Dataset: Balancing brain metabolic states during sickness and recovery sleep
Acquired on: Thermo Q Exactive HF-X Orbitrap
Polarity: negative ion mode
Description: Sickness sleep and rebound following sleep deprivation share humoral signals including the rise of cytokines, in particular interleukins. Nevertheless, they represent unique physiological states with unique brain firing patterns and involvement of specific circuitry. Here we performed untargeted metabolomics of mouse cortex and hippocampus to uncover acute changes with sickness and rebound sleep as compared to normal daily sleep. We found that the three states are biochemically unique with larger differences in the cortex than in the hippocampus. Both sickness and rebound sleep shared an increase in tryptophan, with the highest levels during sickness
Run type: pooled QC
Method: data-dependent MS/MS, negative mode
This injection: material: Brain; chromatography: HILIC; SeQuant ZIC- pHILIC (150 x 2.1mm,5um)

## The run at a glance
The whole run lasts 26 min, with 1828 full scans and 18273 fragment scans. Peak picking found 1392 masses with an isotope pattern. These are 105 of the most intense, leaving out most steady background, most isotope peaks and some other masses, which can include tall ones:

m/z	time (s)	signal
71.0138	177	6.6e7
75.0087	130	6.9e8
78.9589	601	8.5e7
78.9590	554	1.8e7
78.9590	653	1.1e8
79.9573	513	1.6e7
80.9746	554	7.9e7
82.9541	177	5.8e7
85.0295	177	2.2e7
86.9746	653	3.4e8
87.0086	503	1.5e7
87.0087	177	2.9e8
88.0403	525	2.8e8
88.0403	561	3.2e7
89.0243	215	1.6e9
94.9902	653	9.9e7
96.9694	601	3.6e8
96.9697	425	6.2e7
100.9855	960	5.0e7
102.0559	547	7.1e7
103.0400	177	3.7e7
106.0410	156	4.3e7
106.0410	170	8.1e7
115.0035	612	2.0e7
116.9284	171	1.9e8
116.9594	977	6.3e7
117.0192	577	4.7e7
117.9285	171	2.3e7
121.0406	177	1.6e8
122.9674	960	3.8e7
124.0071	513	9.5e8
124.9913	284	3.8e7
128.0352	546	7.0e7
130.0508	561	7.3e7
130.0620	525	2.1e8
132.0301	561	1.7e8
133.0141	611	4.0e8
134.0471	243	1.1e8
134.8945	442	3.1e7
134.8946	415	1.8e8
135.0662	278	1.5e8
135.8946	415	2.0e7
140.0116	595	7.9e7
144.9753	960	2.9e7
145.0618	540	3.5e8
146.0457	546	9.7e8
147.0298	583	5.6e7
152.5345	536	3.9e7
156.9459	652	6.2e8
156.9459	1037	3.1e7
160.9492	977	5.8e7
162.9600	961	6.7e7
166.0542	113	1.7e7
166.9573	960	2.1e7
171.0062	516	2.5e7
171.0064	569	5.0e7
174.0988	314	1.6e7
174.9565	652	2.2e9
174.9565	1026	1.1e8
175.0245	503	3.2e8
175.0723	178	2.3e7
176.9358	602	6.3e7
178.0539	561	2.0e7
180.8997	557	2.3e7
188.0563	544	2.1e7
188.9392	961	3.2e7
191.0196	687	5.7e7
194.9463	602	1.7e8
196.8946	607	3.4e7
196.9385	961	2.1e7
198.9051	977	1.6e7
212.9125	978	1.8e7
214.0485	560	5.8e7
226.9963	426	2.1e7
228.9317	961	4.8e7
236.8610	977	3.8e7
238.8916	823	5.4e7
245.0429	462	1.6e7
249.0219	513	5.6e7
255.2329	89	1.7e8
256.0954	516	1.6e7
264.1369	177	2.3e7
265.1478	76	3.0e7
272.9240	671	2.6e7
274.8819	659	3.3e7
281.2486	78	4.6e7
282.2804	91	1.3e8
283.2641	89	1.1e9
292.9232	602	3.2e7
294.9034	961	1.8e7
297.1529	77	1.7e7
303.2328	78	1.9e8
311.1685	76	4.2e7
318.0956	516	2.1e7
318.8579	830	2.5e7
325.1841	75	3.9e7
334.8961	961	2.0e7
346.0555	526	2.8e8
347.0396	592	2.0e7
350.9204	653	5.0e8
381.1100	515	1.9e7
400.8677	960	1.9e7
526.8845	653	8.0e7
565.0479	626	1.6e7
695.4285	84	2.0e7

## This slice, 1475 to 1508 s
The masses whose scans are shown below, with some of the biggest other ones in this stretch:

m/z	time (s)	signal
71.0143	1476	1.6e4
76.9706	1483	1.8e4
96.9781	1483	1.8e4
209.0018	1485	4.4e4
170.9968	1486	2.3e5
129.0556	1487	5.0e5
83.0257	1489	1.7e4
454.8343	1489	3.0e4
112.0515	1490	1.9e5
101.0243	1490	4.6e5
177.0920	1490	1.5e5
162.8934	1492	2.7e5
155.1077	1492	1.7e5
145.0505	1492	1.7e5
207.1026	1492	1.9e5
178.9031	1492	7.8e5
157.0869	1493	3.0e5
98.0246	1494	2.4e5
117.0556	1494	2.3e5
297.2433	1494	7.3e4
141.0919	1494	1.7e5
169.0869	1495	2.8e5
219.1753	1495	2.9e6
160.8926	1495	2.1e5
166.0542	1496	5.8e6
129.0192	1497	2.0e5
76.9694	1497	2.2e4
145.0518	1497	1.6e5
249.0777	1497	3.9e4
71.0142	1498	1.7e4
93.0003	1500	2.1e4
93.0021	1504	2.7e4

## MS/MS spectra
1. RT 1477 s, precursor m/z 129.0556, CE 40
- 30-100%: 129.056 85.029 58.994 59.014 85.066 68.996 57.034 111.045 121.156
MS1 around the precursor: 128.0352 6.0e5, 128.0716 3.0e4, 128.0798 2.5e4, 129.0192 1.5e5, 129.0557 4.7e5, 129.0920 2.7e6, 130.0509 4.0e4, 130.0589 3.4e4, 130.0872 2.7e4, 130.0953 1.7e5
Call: Composition C6H9O3-; not identified further.
Peak formulas, by exact mass: 57.034: C3H5O-; 59.014: C2H3O2-; 85.029: C4H5O2-; 85.066: C5H9O-; 111.045: C6H7O2-; 129.056: C6H9O3- precursor

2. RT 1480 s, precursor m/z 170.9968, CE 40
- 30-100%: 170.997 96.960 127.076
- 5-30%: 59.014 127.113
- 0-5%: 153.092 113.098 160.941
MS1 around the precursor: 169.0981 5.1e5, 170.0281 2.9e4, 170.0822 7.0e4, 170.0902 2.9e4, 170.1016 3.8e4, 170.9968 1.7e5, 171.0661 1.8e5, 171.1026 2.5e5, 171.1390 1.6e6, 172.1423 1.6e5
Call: Composition C3H7O6S-; not identified further. Class: Organic sulfuric acids and derivatives.
Peak formulas, by exact mass: 59.014: C2H3O2-; 96.960: HO4S-; 170.997: C3H7O6S- precursor

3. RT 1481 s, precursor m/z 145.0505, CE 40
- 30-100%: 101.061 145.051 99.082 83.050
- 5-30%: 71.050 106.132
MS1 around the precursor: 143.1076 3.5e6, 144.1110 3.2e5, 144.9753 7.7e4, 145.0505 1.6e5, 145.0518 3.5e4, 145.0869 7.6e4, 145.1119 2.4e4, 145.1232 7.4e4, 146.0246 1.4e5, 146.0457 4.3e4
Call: Composition C6H9O4-; not identified further.
Peak formulas, by exact mass: 71.050: C4H7O-; 83.050: C5H7O-; 101.061: C5H9O2-; 145.051: C6H9O4- precursor

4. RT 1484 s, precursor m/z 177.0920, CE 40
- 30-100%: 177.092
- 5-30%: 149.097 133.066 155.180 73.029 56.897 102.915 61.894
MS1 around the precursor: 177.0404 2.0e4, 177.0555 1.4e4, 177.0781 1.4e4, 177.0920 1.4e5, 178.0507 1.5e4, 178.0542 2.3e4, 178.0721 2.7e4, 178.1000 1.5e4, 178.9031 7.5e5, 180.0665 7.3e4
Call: Ion C11H13O2-, likely [M-H]- of C11H14O2; structure open.
Chance of each structure for C11H14O2 [M-H]-: 11% 4-tert-Butylbenzoic acid, CC(C)(C)c1ccc(C(=O)O)cc1; 3% 3-tert-Butyl-2-hydroxybenzaldehyde, CC(C)(C)c1cccc(C=O)c1O; 86% not listed
Peak formulas, by exact mass: 73.029: C3H5O2-; 133.066: C9H9O-; 149.097: C10H13O-; 177.092: C11H13O2- precursor

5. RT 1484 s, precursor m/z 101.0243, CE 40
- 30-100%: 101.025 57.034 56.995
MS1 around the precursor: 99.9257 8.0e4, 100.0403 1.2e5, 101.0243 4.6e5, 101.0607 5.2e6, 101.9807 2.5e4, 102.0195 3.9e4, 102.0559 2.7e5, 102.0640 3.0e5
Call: Composition C4H5O3-; not identified further. A better scan would help confirm this. The spectrum may be mixed.
Peak formulas, by exact mass: 57.034: C3H5O-; 101.025: C4H5O3- precursor

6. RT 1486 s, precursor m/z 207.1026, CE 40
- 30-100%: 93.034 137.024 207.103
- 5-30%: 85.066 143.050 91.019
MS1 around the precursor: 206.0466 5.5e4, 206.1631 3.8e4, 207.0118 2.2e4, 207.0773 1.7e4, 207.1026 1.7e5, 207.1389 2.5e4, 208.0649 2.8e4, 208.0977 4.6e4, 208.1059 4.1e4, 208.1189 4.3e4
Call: Ion C12H15O3-, likely [M-H]- of C12H16O3; structure open.
Chance of each structure for C12H16O3 [M-H]-: 36% Isoamyl salicylate, CC(C)CCOC(=O)c1ccccc1O; 21% Amyl salicylate, CCCCCOC(=O)c1ccccc1O; 4% 2-methylbutyl 2-hydroxybenzoate, CCC(C)COC(=O)c1ccccc1O; 39% not listed
Peak formulas, by exact mass: 85.066: C5H9O-; 93.034: C6H5O-; 137.024: C7H5O3-; 143.050: C10H7O-; 207.103: C12H15O3- precursor

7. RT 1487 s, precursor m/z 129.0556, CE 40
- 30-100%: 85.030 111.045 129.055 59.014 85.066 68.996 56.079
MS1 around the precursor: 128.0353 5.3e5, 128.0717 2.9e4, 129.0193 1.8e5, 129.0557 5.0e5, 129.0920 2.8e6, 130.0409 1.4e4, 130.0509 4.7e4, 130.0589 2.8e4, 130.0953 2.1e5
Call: Composition C6H9O3-; not identified further.
Peak formulas, by exact mass: 59.014: C2H3O2-; 85.030: C4H5O2-; 85.066: C5H9O-; 111.045: C6H7O2-; 129.055: C6H9O3- precursor

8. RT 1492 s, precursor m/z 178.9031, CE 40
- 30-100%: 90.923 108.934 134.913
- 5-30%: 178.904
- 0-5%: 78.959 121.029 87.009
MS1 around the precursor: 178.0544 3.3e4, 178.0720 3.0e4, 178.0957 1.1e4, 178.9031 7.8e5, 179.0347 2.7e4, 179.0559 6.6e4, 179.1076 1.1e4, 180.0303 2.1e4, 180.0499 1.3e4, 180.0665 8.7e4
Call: Likely inorganic or metal-containing ion.

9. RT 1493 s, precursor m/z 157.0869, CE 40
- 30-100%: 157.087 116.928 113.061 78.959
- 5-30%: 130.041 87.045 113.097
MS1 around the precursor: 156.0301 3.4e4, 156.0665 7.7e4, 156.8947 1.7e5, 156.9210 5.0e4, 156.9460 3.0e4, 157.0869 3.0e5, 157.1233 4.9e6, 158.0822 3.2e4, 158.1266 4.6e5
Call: Ion C8H13O3-, likely [M-H]- of C8H14O3; structure open. The spectrum may be mixed.

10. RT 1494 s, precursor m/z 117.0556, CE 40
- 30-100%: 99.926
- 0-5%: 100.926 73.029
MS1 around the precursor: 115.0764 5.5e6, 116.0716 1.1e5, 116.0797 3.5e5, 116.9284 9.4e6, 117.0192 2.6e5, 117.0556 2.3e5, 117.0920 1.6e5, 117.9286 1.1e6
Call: Composition C5H9O3-; not identified further. This ion alone may not settle the call. The spectrum may be mixed.

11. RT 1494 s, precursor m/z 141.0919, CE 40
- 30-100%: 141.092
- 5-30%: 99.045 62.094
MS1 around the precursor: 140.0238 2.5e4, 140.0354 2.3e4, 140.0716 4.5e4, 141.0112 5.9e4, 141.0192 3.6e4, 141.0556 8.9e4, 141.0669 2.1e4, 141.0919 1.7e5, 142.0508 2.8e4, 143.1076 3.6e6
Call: Ion C8H13O2-, likely [M-H]- of C8H14O2; structure open. A better scan would help confirm this. The spectrum may be mixed.
Peak formulas, by exact mass: 99.045: C5H7O2-; 141.092: C8H13O2- precursor

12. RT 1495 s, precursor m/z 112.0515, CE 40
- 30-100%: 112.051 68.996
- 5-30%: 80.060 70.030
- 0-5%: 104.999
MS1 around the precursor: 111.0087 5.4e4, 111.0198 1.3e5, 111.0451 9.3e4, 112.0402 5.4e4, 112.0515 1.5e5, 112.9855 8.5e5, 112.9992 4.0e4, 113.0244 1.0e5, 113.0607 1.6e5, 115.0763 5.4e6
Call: Ion C4H6N3O-, likely [M-H]- of C4H7N3O; structure open.

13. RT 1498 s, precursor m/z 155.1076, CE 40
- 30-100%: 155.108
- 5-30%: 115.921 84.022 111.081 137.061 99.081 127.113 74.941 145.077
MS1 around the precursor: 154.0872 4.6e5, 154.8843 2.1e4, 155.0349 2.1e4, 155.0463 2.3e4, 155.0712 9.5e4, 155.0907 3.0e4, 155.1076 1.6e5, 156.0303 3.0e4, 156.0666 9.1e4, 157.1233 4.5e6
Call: Ion C9H15O2-, likely [M-H]- of C9H16O2; structure open. The spectrum may be mixed.
Chance of each structure for C9H16O2 [M-H]-: 20% 4-Hydroxynonenal, CCCCCC(O)C=CC=O; 80% not listed
Peak formulas, by exact mass: 99.081: C6H11O-; 111.081: C7H11O-; 127.113: C8H15O-; 155.108: C9H15O2- precursor

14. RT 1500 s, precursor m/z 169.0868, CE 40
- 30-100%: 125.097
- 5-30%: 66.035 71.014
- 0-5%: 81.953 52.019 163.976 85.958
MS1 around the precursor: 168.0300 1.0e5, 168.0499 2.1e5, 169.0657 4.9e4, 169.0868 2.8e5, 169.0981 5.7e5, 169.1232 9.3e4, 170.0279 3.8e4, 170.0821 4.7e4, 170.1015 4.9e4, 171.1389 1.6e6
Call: Ion C9H13O3-, likely [M-H]- of C9H14O3; structure open. A better scan would help confirm this. The spectrum may be mixed.
Chance of each structure for C9H14O3 [M-H]-: 13% CC(=O)C1CC(C(=O)O)C1(C)C; 7% 2,2-dimethyl-4-oxocyclohexane-1-carboxylic acid, CC1(C)CC(=O)CCC1C(=O)O; 4% 3,3-dimethyl-4-oxocyclohexane-1-carboxylic acid, CC1(C)CC(C(=O)O)CCC1=O; 4% 2,2-dimethyl-5-oxocyclohexane-1-carboxylic acid, CC1(C)CCC(=O)CC1C(=O)O; 3% 1-methyl-2-oxabicyclo[2.2.2]octane-3-carboxylic acid, CC12CCC(CC1)C(C(=O)O)O2; 69% not listed
Peak formulas, by exact mass: 71.014: C3H3O2-; 125.097: C8H13O-

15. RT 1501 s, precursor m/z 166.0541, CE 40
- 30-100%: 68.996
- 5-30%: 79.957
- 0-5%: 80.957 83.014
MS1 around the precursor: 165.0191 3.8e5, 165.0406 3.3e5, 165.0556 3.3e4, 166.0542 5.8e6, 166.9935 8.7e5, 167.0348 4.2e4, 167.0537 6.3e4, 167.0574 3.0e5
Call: Ion formula probably C5H12NO3S-. A better scan would help confirm this. Some main peaks are unassigned, so the spectrum may be mixed.

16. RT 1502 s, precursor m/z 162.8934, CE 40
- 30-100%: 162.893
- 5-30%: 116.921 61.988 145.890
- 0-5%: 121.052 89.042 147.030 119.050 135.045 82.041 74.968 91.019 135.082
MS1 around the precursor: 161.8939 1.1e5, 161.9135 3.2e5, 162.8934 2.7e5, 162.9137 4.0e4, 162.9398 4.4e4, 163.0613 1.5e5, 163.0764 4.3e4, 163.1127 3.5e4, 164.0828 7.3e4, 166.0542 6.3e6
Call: Not annotated. The spectrum may be mixed.

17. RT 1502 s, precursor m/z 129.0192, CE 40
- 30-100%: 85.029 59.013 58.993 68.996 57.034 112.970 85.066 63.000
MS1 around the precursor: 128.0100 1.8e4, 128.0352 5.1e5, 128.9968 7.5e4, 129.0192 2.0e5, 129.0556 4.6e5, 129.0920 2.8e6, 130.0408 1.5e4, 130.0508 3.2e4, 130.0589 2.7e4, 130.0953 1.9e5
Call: Composition C5H5O4-; not identified further. The spectrum may be mixed.

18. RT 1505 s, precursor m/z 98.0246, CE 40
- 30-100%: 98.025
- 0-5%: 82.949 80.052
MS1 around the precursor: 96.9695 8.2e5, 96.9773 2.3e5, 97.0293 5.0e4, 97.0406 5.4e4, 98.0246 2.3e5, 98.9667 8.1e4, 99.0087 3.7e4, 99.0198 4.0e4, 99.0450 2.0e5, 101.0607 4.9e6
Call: Composition C4H4NO2-; not identified further. A better scan would help confirm this.

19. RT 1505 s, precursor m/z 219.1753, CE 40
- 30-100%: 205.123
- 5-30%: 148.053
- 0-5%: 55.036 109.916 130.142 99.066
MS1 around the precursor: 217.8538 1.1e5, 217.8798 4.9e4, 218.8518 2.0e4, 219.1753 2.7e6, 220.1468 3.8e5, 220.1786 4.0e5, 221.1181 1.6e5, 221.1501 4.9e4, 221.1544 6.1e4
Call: Ion formula probably C15H23O-. Some main peaks are unassigned, so the spectrum may be mixed.

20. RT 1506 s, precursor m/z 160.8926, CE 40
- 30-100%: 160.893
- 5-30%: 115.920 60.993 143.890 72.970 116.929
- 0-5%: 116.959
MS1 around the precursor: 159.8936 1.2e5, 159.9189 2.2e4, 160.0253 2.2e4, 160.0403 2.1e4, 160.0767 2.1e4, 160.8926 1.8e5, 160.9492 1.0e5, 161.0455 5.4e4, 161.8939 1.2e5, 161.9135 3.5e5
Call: Likely inorganic or metal-containing ion.

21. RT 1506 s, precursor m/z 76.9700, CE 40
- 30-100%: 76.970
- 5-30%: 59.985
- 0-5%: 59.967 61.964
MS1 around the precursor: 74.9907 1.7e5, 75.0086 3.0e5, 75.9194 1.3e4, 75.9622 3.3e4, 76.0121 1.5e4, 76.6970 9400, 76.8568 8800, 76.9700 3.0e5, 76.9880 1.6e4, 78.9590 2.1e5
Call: Likely inorganic or metal-containing ion. A better scan would help confirm this.

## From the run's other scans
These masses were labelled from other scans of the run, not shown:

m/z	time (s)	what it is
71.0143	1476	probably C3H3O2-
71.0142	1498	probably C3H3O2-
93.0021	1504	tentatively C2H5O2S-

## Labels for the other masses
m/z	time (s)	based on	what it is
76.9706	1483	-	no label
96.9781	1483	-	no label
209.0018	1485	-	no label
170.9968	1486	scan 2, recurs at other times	C3H7O6S- (perhaps background, or a peak's tail)
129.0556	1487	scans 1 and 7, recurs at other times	C6H9O3- (perhaps background, or a peak's tail)
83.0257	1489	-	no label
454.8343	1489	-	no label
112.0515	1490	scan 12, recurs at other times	probably C4H7N3O [M-H]- (perhaps background, or a peak's tail)
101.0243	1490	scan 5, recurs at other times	probably C4H5O3- (the spectrum may be mixed) (perhaps background, or a peak's tail)
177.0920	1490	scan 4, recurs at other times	probably C11H14O2 [M-H]- (perhaps background, or a peak's tail)
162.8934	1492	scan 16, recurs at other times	no label (perhaps background, or a peak's tail)
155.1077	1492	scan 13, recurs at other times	probably C9H16O2 [M-H]- (the spectrum may be mixed) (perhaps background, or a peak's tail)
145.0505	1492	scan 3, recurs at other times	C6H9O4- (perhaps background, or a peak's tail)
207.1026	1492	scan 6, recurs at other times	probably C12H16O3 [M-H]- (perhaps background, or a peak's tail)
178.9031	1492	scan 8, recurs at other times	probably an inorganic or metal-containing ion (perhaps background, or a peak's tail)
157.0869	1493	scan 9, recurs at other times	probably C8H14O3 [M-H]- (the spectrum may be mixed) (perhaps background, or a peak's tail)
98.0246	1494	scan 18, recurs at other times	probably C4H4NO2- (perhaps background, or a peak's tail)
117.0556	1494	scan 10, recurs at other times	probably C5H9O3- (the spectrum may be mixed) (perhaps background, or a peak's tail)
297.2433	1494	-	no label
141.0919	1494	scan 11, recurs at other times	probably C8H14O2 [M-H]- (the spectrum may be mixed) (perhaps background, or a peak's tail)
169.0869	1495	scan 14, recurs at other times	probably C9H14O3 [M-H]- (the spectrum may be mixed) (perhaps background, or a peak's tail)
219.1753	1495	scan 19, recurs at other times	tentatively C15H23O- (the spectrum may be mixed) (perhaps background, or a peak's tail)
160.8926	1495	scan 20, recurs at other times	probably an inorganic or metal-containing ion (perhaps background, or a peak's tail)
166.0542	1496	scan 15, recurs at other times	tentatively C5H12NO3S- (the spectrum may be mixed) (perhaps background, or a peak's tail)
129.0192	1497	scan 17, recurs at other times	probably C5H5O4- (the spectrum may be mixed) (perhaps background, or a peak's tail)
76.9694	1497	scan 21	probably an inorganic or metal-containing ion
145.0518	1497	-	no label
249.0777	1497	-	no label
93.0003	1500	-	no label